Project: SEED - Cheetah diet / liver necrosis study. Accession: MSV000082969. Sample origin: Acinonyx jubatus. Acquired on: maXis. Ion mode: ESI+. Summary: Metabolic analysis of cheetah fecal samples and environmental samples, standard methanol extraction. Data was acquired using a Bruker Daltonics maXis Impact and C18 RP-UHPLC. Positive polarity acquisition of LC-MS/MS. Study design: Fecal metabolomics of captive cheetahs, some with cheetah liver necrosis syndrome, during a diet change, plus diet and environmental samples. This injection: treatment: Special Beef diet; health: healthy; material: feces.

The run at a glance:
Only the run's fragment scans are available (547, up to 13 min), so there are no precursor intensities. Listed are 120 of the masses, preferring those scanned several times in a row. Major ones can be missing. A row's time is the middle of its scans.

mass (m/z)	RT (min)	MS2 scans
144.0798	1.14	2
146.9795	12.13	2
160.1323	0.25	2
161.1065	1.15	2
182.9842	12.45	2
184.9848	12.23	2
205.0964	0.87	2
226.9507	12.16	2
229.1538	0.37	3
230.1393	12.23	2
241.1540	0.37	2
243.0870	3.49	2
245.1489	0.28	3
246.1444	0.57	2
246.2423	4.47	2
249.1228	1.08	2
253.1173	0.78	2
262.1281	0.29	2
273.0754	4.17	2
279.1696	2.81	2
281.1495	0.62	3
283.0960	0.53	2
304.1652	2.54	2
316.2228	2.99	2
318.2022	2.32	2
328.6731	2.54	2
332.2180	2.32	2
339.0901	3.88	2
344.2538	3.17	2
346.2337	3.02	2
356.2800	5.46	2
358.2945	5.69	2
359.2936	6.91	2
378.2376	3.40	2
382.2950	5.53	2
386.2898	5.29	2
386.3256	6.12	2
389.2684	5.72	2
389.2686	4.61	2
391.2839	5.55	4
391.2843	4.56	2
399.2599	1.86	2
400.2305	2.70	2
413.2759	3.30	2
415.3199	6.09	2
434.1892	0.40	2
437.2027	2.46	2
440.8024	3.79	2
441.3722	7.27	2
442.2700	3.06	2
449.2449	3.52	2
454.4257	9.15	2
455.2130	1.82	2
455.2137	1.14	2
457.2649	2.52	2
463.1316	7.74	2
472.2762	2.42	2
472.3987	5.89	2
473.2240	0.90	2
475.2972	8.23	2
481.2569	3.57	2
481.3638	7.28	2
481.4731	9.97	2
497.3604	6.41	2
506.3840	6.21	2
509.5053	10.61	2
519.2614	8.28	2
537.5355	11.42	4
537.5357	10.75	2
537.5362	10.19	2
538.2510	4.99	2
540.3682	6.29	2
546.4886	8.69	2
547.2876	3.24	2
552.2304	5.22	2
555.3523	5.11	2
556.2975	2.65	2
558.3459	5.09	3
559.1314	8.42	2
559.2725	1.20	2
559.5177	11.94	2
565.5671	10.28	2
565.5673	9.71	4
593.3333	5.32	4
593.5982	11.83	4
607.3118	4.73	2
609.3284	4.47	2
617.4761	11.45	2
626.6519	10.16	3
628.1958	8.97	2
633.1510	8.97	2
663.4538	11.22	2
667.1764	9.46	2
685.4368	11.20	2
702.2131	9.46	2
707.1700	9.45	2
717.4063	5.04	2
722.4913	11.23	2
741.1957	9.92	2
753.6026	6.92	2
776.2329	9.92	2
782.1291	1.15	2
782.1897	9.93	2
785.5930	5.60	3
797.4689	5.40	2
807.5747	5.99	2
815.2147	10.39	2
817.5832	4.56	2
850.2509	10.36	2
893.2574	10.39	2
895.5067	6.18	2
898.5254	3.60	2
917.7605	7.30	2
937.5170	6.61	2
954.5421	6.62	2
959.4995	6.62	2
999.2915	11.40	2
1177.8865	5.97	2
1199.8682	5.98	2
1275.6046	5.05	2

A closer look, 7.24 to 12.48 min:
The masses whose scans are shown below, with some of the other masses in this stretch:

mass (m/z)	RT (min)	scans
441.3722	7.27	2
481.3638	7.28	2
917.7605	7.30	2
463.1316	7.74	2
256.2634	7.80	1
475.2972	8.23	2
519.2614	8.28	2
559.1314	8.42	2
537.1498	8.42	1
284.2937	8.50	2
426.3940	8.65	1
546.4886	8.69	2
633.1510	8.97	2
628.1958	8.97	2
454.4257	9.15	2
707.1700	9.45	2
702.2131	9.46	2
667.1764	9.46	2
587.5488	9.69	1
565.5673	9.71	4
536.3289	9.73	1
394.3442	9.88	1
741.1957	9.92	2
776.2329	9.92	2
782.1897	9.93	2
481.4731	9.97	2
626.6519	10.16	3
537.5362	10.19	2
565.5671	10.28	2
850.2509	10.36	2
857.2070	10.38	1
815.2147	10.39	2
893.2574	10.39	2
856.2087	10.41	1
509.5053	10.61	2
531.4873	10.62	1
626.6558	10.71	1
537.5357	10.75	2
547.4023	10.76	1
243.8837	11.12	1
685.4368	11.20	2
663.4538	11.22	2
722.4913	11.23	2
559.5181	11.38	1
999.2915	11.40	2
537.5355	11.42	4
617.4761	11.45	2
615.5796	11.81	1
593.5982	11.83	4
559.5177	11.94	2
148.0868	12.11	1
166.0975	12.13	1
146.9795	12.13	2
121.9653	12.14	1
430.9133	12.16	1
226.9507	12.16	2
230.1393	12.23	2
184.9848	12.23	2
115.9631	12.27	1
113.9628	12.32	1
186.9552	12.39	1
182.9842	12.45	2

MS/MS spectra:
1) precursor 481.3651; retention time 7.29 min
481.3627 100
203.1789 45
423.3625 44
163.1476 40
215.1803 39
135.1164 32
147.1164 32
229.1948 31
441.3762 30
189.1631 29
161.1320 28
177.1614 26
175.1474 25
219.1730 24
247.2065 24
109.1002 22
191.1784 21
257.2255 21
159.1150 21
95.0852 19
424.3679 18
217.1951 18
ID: C30H50NaO3+; most likely C30H50O3 as [M+Na]+. No structure assigned. Confidence 0.86.
Annotated peaks:
  481.3627 C30H50NaO3+ (precursor)
  423.3625 C30H47O+
  257.2255 C19H29+
  229.1948 C17H25+
  219.1730 C15H23O+
  217.1951 C16H25+
  203.1789 C15H23+
  191.1784 C14H23+
  189.1631 C14H21+
  175.1474 C13H19+
  163.1476 C12H19+
  161.1320 C12H17+
  159.1150 C12H15+
  147.1164 C11H15+
  135.1164 C10H15+
  109.1002 C8H13+
  95.0852 C7H11+

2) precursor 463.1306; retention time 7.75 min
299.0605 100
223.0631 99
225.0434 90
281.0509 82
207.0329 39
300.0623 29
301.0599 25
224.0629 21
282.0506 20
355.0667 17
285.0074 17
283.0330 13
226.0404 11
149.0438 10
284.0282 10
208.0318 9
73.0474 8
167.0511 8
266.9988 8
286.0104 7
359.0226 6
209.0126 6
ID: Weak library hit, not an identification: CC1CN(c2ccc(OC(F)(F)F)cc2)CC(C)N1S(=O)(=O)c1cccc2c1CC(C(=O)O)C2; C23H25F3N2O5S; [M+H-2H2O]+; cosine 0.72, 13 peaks.

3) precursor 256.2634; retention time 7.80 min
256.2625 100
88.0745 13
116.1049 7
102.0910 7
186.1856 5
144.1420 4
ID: C16H34NO+; most likely C16H33NO as [M+H]+. No structure assigned. This scan alone may not settle the call. Confidence 0.89.
Annotated peaks:
  256.2625 C16H34NO+ (precursor)
  102.0910 C5H12NO+ loss of C11H22
  88.0745 C4H10NO+ loss of C12H24
Chance of each structure for C16H33NO [M+H]+:
  0.29 Palmitamide, CCCCCCCCCCCCCCCC(N)=O
  0.08 4-Dodecylmorpholine, CCCCCCCCCCCCN1CCOCC1
  0.04 N-(12-methyltridecyl)acetamide, CC(=O)NCCCCCCCCCCCC(C)C
  0.59 none of these

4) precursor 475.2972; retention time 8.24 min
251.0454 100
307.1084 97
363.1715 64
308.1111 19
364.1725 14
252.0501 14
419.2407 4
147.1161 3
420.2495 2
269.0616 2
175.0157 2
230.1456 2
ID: C28H44O4P+; most likely C28H43O4P as [M+H]+. No structure assigned. Confidence 0.89. Likely class: Organic phosphoric acids and derivatives.
Annotated peaks:
  363.1715 C20H28O4P+ loss of C8H16
  307.1084 C16H20O4P+ loss of C12H24
  251.0454 C12H12O4P+

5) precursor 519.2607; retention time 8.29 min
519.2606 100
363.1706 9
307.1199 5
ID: Elutes with scan 4, and together they fit one molecule, C28H43O4P, as [M+H]+ there and [M+2Na-H]+ here. Without that clue: Tentative composition C32H36N2NaO3+. Another ion of the same compound would help confirm this. Confidence 0.78.

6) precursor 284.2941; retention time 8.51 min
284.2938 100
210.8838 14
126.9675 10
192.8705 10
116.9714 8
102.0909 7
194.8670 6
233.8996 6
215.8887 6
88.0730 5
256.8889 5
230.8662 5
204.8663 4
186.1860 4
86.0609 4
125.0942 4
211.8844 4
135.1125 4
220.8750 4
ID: Tentative composition C18H38NO+.

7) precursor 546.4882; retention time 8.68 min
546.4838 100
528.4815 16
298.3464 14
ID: Tentative composition C35H64NO3+. This scan alone may not settle the call.

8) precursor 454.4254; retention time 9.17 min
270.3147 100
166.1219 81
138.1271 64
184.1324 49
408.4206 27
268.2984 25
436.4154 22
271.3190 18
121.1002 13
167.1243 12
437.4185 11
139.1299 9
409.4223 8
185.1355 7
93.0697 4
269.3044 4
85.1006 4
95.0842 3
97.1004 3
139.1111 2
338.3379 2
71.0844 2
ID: [M+H]+ of C28H55NO3; a weak lead is 10-(octadecylamino)-10-oxodecanoic acid, CCCCCCCCCCCCCCCCCCNC(=O)CCCCCCCCC(=O)O or something close to it. Confidence 0.69. Likely class: Fatty Acyls.
Annotated peaks:
  436.4154 C28H54NO2+ loss of H2O
  408.4206 C27H54NO+ loss of CH2O2
  270.3147 C18H40N+ loss of C10H16O3
  268.2984 C18H38N+ loss of C10H18O3
  184.1324 C10H18NO2+
  166.1219 C10H16NO+
  138.1271 C9H16N+
  121.1002 C9H13+
  93.0697 C7H9+

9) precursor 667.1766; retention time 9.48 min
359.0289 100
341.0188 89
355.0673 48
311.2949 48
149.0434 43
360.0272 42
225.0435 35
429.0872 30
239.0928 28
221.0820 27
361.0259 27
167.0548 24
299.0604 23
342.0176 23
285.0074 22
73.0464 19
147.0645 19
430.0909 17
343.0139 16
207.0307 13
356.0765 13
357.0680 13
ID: Likely siloxane background ion. Confidence 0.95.

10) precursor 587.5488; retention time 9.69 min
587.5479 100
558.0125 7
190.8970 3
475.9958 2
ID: Ion formula C36H72N2NaO2+; adduct and structure open. Another ion of the same compound would help confirm this.

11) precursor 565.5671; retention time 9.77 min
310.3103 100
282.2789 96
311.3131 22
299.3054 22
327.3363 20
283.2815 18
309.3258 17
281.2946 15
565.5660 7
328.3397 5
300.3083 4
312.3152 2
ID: Likely N-[2-(hexadecanoylamino)ethyl]octadecanamide, CCCCCCCCCCCCCCCCCC(=O)NCCNC(=O)CCCCCCCCCCCCCCC or a close isomer (C36H72N2O2, [M+H]+). Confidence 0.73. Likely class: Fatty Acyls.
Annotated peaks:
  565.5660 C36H73N2O2+ (precursor)
  327.3363 C20H43N2O+
  310.3103 C20H40NO+
  309.3258 C20H41N2+
  299.3054 C18H39N2O+
  282.2789 C18H36NO+
  281.2946 C18H37N2+

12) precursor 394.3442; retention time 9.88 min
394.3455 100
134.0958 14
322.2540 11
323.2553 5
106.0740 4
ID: Ion formula C28H44N+; adduct and structure open. This scan alone may not settle the call.

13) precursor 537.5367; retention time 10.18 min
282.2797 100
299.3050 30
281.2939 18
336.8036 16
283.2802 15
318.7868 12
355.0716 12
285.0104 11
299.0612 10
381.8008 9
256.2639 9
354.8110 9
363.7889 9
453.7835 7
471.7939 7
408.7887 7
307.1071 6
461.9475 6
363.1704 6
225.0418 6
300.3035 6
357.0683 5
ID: Ion formula C34H69N2O2+; adduct and structure open.

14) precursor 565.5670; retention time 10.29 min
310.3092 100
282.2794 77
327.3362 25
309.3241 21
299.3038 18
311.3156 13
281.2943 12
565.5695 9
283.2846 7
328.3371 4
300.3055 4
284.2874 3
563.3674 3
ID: Likely N-[2-(hexadecanoylamino)ethyl]octadecanamide, CCCCCCCCCCCCCCCCCC(=O)NCCNC(=O)CCCCCCCCCCCCCCC or a close isomer (C36H72N2O2, [M+H]+). Confidence 0.73. Likely class: Fatty Acyls.
Annotated peaks:
  565.5695 C36H73N2O2+ (precursor)
  327.3362 C20H43N2O+
  310.3092 C20H40NO+
  309.3241 C20H41N2+
  299.3038 C18H39N2O+
  282.2794 C18H36NO+
  281.2943 C18H37N2+

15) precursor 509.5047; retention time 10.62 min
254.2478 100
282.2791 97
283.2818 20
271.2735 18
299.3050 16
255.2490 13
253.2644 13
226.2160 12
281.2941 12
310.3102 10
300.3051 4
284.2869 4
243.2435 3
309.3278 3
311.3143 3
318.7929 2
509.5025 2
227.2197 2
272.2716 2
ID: [M+H]+ of C32H64N2O2; a weak lead is N-[2-(tetradecanoylamino)ethyl]hexadecanamide, CCCCCCCCCCCCCCCC(=O)NCCNC(=O)CCCCCCCCCCCCC or something close to it. Confidence 0.50. Likely class: Fatty Acyls.
Annotated peaks:
  509.5025 C32H65N2O2+ (precursor)
  310.3102 C20H40NO+ loss of C12H25NO
  299.3050 C18H39N2O+
  282.2791 C18H36NO+
  281.2941 C18H37N2+
  271.2735 C16H35N2O+
  254.2478 C16H32NO+
  226.2160 C14H28NO+

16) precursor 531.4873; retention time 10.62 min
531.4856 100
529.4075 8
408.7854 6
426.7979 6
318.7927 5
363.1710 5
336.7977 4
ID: Comes out with scan 15, and the two masses fit one molecule, C32H64N2O2, as [M+H]+ there and [M+Na]+ here. That would make the ion C32H64N2NaO2+.

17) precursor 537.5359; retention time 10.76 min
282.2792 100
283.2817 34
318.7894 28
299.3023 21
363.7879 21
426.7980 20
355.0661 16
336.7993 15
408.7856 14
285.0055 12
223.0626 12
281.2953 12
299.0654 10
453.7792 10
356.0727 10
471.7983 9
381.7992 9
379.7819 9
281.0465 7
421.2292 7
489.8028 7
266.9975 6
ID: Likely N-[2-(hexadecanoylamino)ethyl]hexadecanamide, CCCCCCCCCCCCCCCC(=O)NCCNC(=O)CCCCCCCCCCCCCCC or a close isomer (C34H68N2O2, [M+H]+). Some main peaks are unassigned, so the spectrum may be mixed.

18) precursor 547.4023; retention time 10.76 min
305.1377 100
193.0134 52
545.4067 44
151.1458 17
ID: Tentative composition C33H55O6+. This scan alone may not settle the call. Confidence 0.68.
Annotated peaks:
  305.1377 C17H21O5+
  193.0134 C9H5O5+
Chance of each structure for C33H54O6 [M+H]+:
  0.09 trioctyl benzene-1,2,4-tricarboxylate, CCCCCCCCOC(=O)c1ccc(C(=O)OCCCCCCCC)c(C(=O)OCCCCCCCC)c1
  0.09 Tris(2-ethylhexyl)trimellitate, CCCCC(CC)COC(=O)c1ccc(C(=O)OCC(CC)CCCC)c(C(=O)OCC(CC)CCCC)c1
  0.03 tris(6-methylheptyl) benzene-1,2,4-tricarboxylate, CC(C)CCCCCOC(=O)c1ccc(C(=O)OCCCCCC(C)C)c(C(=O)OCCCCCC(C)C)c1
  0.79 none of these

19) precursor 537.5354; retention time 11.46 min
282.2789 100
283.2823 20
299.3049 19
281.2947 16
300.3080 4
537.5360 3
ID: [M+H]+ of C34H68N2O2; a weak lead is N-[2-(hexadecanoylamino)ethyl]hexadecanamide, CCCCCCCCCCCCCCCC(=O)NCCNC(=O)CCCCCCCCCCCCCCC or something close to it. Confidence 0.68. Likely class: Fatty Acyls.
Annotated peaks:
  537.5360 C34H69N2O2+ (precursor)
  299.3049 C18H39N2O+
  282.2789 C18H36NO+
  281.2947 C18H37N2+

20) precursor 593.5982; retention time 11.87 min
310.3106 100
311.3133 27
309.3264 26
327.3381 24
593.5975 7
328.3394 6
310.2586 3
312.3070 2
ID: Likely CCCCCCCCCCCCCCCCCC(=O)NCCNC(=O)CCCCCCCCCCCCCCCCC or a close isomer (C38H76N2O2, [M+H]+). Confidence 0.75. Likely class: Fatty Acyls.
Annotated peaks:
  593.5975 C38H77N2O2+ (precursor)
  310.3106 C20H40NO+
  309.3264 C20H41N2+

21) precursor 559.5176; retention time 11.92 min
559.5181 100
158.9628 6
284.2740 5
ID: Likely inorganic or metal-containing ion. This scan alone may not settle the call. Confidence 0.78.

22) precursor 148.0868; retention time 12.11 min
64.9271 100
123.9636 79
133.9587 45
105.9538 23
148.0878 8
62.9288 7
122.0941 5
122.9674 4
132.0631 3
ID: Ion formula C8H10N3+; adduct and structure open. Another ion of the same compound would help confirm this. Some main peaks are unassigned, so the spectrum may be mixed.

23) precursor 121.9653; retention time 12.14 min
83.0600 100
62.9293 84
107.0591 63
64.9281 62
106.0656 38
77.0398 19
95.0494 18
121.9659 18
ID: Likely inorganic or metal-containing ion. Confidence 0.80.

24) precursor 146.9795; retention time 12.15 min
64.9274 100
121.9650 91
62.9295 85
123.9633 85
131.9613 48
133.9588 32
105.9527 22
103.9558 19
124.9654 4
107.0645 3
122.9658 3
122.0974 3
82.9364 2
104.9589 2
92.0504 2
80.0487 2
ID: Likely inorganic or metal-containing ion. Confidence 0.80.

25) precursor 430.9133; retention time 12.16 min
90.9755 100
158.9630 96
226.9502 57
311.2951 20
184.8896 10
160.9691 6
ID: Likely salt cluster ion. Confidence 0.84.

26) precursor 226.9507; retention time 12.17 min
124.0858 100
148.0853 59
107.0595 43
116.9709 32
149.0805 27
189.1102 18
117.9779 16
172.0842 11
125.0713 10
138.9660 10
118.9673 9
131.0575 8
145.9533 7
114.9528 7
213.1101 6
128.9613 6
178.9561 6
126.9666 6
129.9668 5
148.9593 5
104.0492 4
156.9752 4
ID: Likely salt cluster ion. This scan alone may not settle the call. Confidence 0.78.

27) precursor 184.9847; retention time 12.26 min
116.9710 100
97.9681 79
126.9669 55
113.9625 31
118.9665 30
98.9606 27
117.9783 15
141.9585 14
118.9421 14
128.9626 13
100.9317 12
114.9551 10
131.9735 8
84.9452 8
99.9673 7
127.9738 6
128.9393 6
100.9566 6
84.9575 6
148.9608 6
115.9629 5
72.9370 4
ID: Likely inorganic or metal-containing ion. Confidence 0.80.

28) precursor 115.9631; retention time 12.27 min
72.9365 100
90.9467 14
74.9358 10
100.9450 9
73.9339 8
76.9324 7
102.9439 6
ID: Likely inorganic or metal-containing ion. Confidence 0.80.

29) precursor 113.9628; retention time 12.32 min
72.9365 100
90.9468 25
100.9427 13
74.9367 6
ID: Likely inorganic or metal-containing ion. Confidence 0.80.

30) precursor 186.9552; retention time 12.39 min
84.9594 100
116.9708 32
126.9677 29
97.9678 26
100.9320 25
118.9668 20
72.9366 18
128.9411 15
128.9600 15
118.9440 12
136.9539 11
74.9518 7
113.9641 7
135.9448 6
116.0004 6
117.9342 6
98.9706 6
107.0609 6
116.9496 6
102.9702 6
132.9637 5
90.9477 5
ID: Likely inorganic or metal-containing ion. Confidence 0.80.

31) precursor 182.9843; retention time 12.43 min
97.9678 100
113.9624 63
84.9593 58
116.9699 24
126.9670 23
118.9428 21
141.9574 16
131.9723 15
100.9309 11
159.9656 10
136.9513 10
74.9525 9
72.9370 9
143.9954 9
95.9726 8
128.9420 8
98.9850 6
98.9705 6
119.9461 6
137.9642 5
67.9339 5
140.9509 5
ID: Likely inorganic or metal-containing ion. Confidence 0.80.

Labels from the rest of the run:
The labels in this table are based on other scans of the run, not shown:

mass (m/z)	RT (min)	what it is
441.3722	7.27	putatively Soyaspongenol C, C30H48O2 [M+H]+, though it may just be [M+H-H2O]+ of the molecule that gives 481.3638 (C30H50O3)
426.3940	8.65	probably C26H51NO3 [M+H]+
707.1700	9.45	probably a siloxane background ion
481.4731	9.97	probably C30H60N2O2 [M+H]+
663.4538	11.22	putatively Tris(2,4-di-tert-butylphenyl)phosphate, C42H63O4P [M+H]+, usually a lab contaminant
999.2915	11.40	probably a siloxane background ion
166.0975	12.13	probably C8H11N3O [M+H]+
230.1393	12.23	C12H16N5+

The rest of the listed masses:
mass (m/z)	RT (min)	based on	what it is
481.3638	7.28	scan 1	probably C30H50O3 [M+Na]+
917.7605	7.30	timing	probably [2M+H]+ of the molecule that gives 481.3638 (C30H50O3)
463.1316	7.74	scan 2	not assigned
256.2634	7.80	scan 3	probably C16H33NO [M+H]+
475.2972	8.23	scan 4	probably C28H43O4P [M+H]+
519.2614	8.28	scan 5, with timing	tentatively C32H36N2NaO3+, though it may just be [M+2Na-H]+ of the molecule that gives 475.2972 (C28H43O4P)
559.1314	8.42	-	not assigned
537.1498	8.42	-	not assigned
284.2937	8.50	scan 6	tentatively C18H38NO+
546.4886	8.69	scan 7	tentatively C35H64NO3+
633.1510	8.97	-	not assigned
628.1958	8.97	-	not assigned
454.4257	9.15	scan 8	tentatively 10-(octadecylamino)-10-oxodecanoic acid or an isomer, C28H55NO3 [M+H]+, usually a lab contaminant
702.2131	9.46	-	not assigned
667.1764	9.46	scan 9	probably a siloxane background ion
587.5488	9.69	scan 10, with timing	probably [M+Na]+ of the molecule that gives 565.5673 (likely N-[2-(hexadecanoylamino)ethyl]octadecanamide or an isomer), usually a lab contaminant
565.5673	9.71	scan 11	likely N-[2-(hexadecanoylamino)ethyl]octadecanamide or an isomer, C36H72N2O2 [M+H]+, usually a lab contaminant
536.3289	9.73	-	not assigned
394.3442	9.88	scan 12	probably C28H44N+
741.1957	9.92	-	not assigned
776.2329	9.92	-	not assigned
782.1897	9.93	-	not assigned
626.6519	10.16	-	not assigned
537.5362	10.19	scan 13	probably C34H69N2O2+
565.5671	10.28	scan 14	likely N-[2-(hexadecanoylamino)ethyl]octadecanamide or an isomer, C36H72N2O2 [M+H]+, usually a lab contaminant
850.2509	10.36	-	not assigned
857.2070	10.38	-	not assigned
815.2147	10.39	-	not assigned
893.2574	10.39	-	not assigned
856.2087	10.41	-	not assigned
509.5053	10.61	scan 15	tentatively N-[2-(tetradecanoylamino)ethyl]hexadecanamide or an isomer, C32H64N2O2 [M+H]+, usually a lab contaminant
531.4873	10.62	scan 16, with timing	probably [M+Na]+ of the molecule that gives 509.5053 (C32H64N2O2), usually a lab contaminant
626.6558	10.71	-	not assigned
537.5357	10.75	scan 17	likely N-[2-(hexadecanoylamino)ethyl]hexadecanamide or an isomer, C34H68N2O2 [M+H]+ (the spectrum may be mixed), usually a lab contaminant
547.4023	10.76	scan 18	tentatively C33H55O6+
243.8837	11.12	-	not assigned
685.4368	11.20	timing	probably [M+Na]+ of the molecule that gives 663.4538 (putatively Tris(2,4-di-tert-butylphenyl)phosphate), usually a lab contaminant
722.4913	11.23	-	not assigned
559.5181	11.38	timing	probably [M+Na]+ of the molecule that gives 537.5355 (tentatively N-[2-(hexadecanoylamino)ethyl]hexadecanamide or an isomer), usually a lab contaminant
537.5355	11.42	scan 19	tentatively N-[2-(hexadecanoylamino)ethyl]hexadecanamide or an isomer, C34H68N2O2 [M+H]+, usually a lab contaminant
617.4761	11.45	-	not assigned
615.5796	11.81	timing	probably [M+Na]+ of the molecule that gives 593.5982 (C38H76N2O2), usually a lab contaminant
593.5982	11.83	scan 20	likely CCCCCCCCCCCCCCCCCC(=O)NCCNC(=O)CCCCCCCCCCCCCCCCC or an isomer, C38H76N2O2 [M+H]+, usually a lab contaminant
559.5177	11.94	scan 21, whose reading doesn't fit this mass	not assigned
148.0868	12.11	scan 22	probably C8H10N3+ (the spectrum may be mixed)
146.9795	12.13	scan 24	probably an inorganic or metal-containing ion
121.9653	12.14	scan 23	probably an inorganic or metal-containing ion
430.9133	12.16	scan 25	probably a salt cluster ion
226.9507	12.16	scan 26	probably a salt cluster ion
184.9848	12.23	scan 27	probably an inorganic or metal-containing ion
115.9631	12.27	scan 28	probably an inorganic or metal-containing ion
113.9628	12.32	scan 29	probably an inorganic or metal-containing ion
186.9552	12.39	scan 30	probably an inorganic or metal-containing ion
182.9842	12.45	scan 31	probably an inorganic or metal-containing ion

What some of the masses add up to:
- At 7.28 min, 2 masses probably come from one molecule, C30H50O3: 481.3638 [M+Na]+ and 917.7605 [2M+H]+.
- At 9.71 min, 2 masses probably come from one molecule, likely N-[2-(hexadecanoylamino)ethyl]octadecanamide or an isomer (C36H72N2O2), usually a lab contaminant: 565.5673 [M+H]+ and 587.5488 [M+Na]+.
- At 10.61 min, 2 masses probably come from one molecule, tentatively N-[2-(tetradecanoylamino)ethyl]hexadecanamide or an isomer (C32H64N2O2), usually a lab contaminant: 509.5053 [M+H]+ and 531.4873 [M+Na]+.
- At 11.22 min, 2 masses probably come from one molecule, putatively Tris(2,4-di-tert-butylphenyl)phosphate (C42H63O4P), usually a lab contaminant: 663.4538 [M+H]+ and 685.4368 [M+Na]+.
- At 11.42 min, 2 masses probably come from one molecule, tentatively N-[2-(hexadecanoylamino)ethyl]hexadecanamide or an isomer (C34H68N2O2), usually a lab contaminant: 537.5355 [M+H]+ and 559.5181 [M+Na]+.
- At 11.83 min, 2 masses probably come from one molecule, likely CCCCCCCCCCCCCCCCCC(=O)NCCNC(=O)CCCCCCCCCCCCCCCCC or an isomer (C38H76N2O2), usually a lab contaminant: 593.5982 [M+H]+ and 615.5796 [M+Na]+.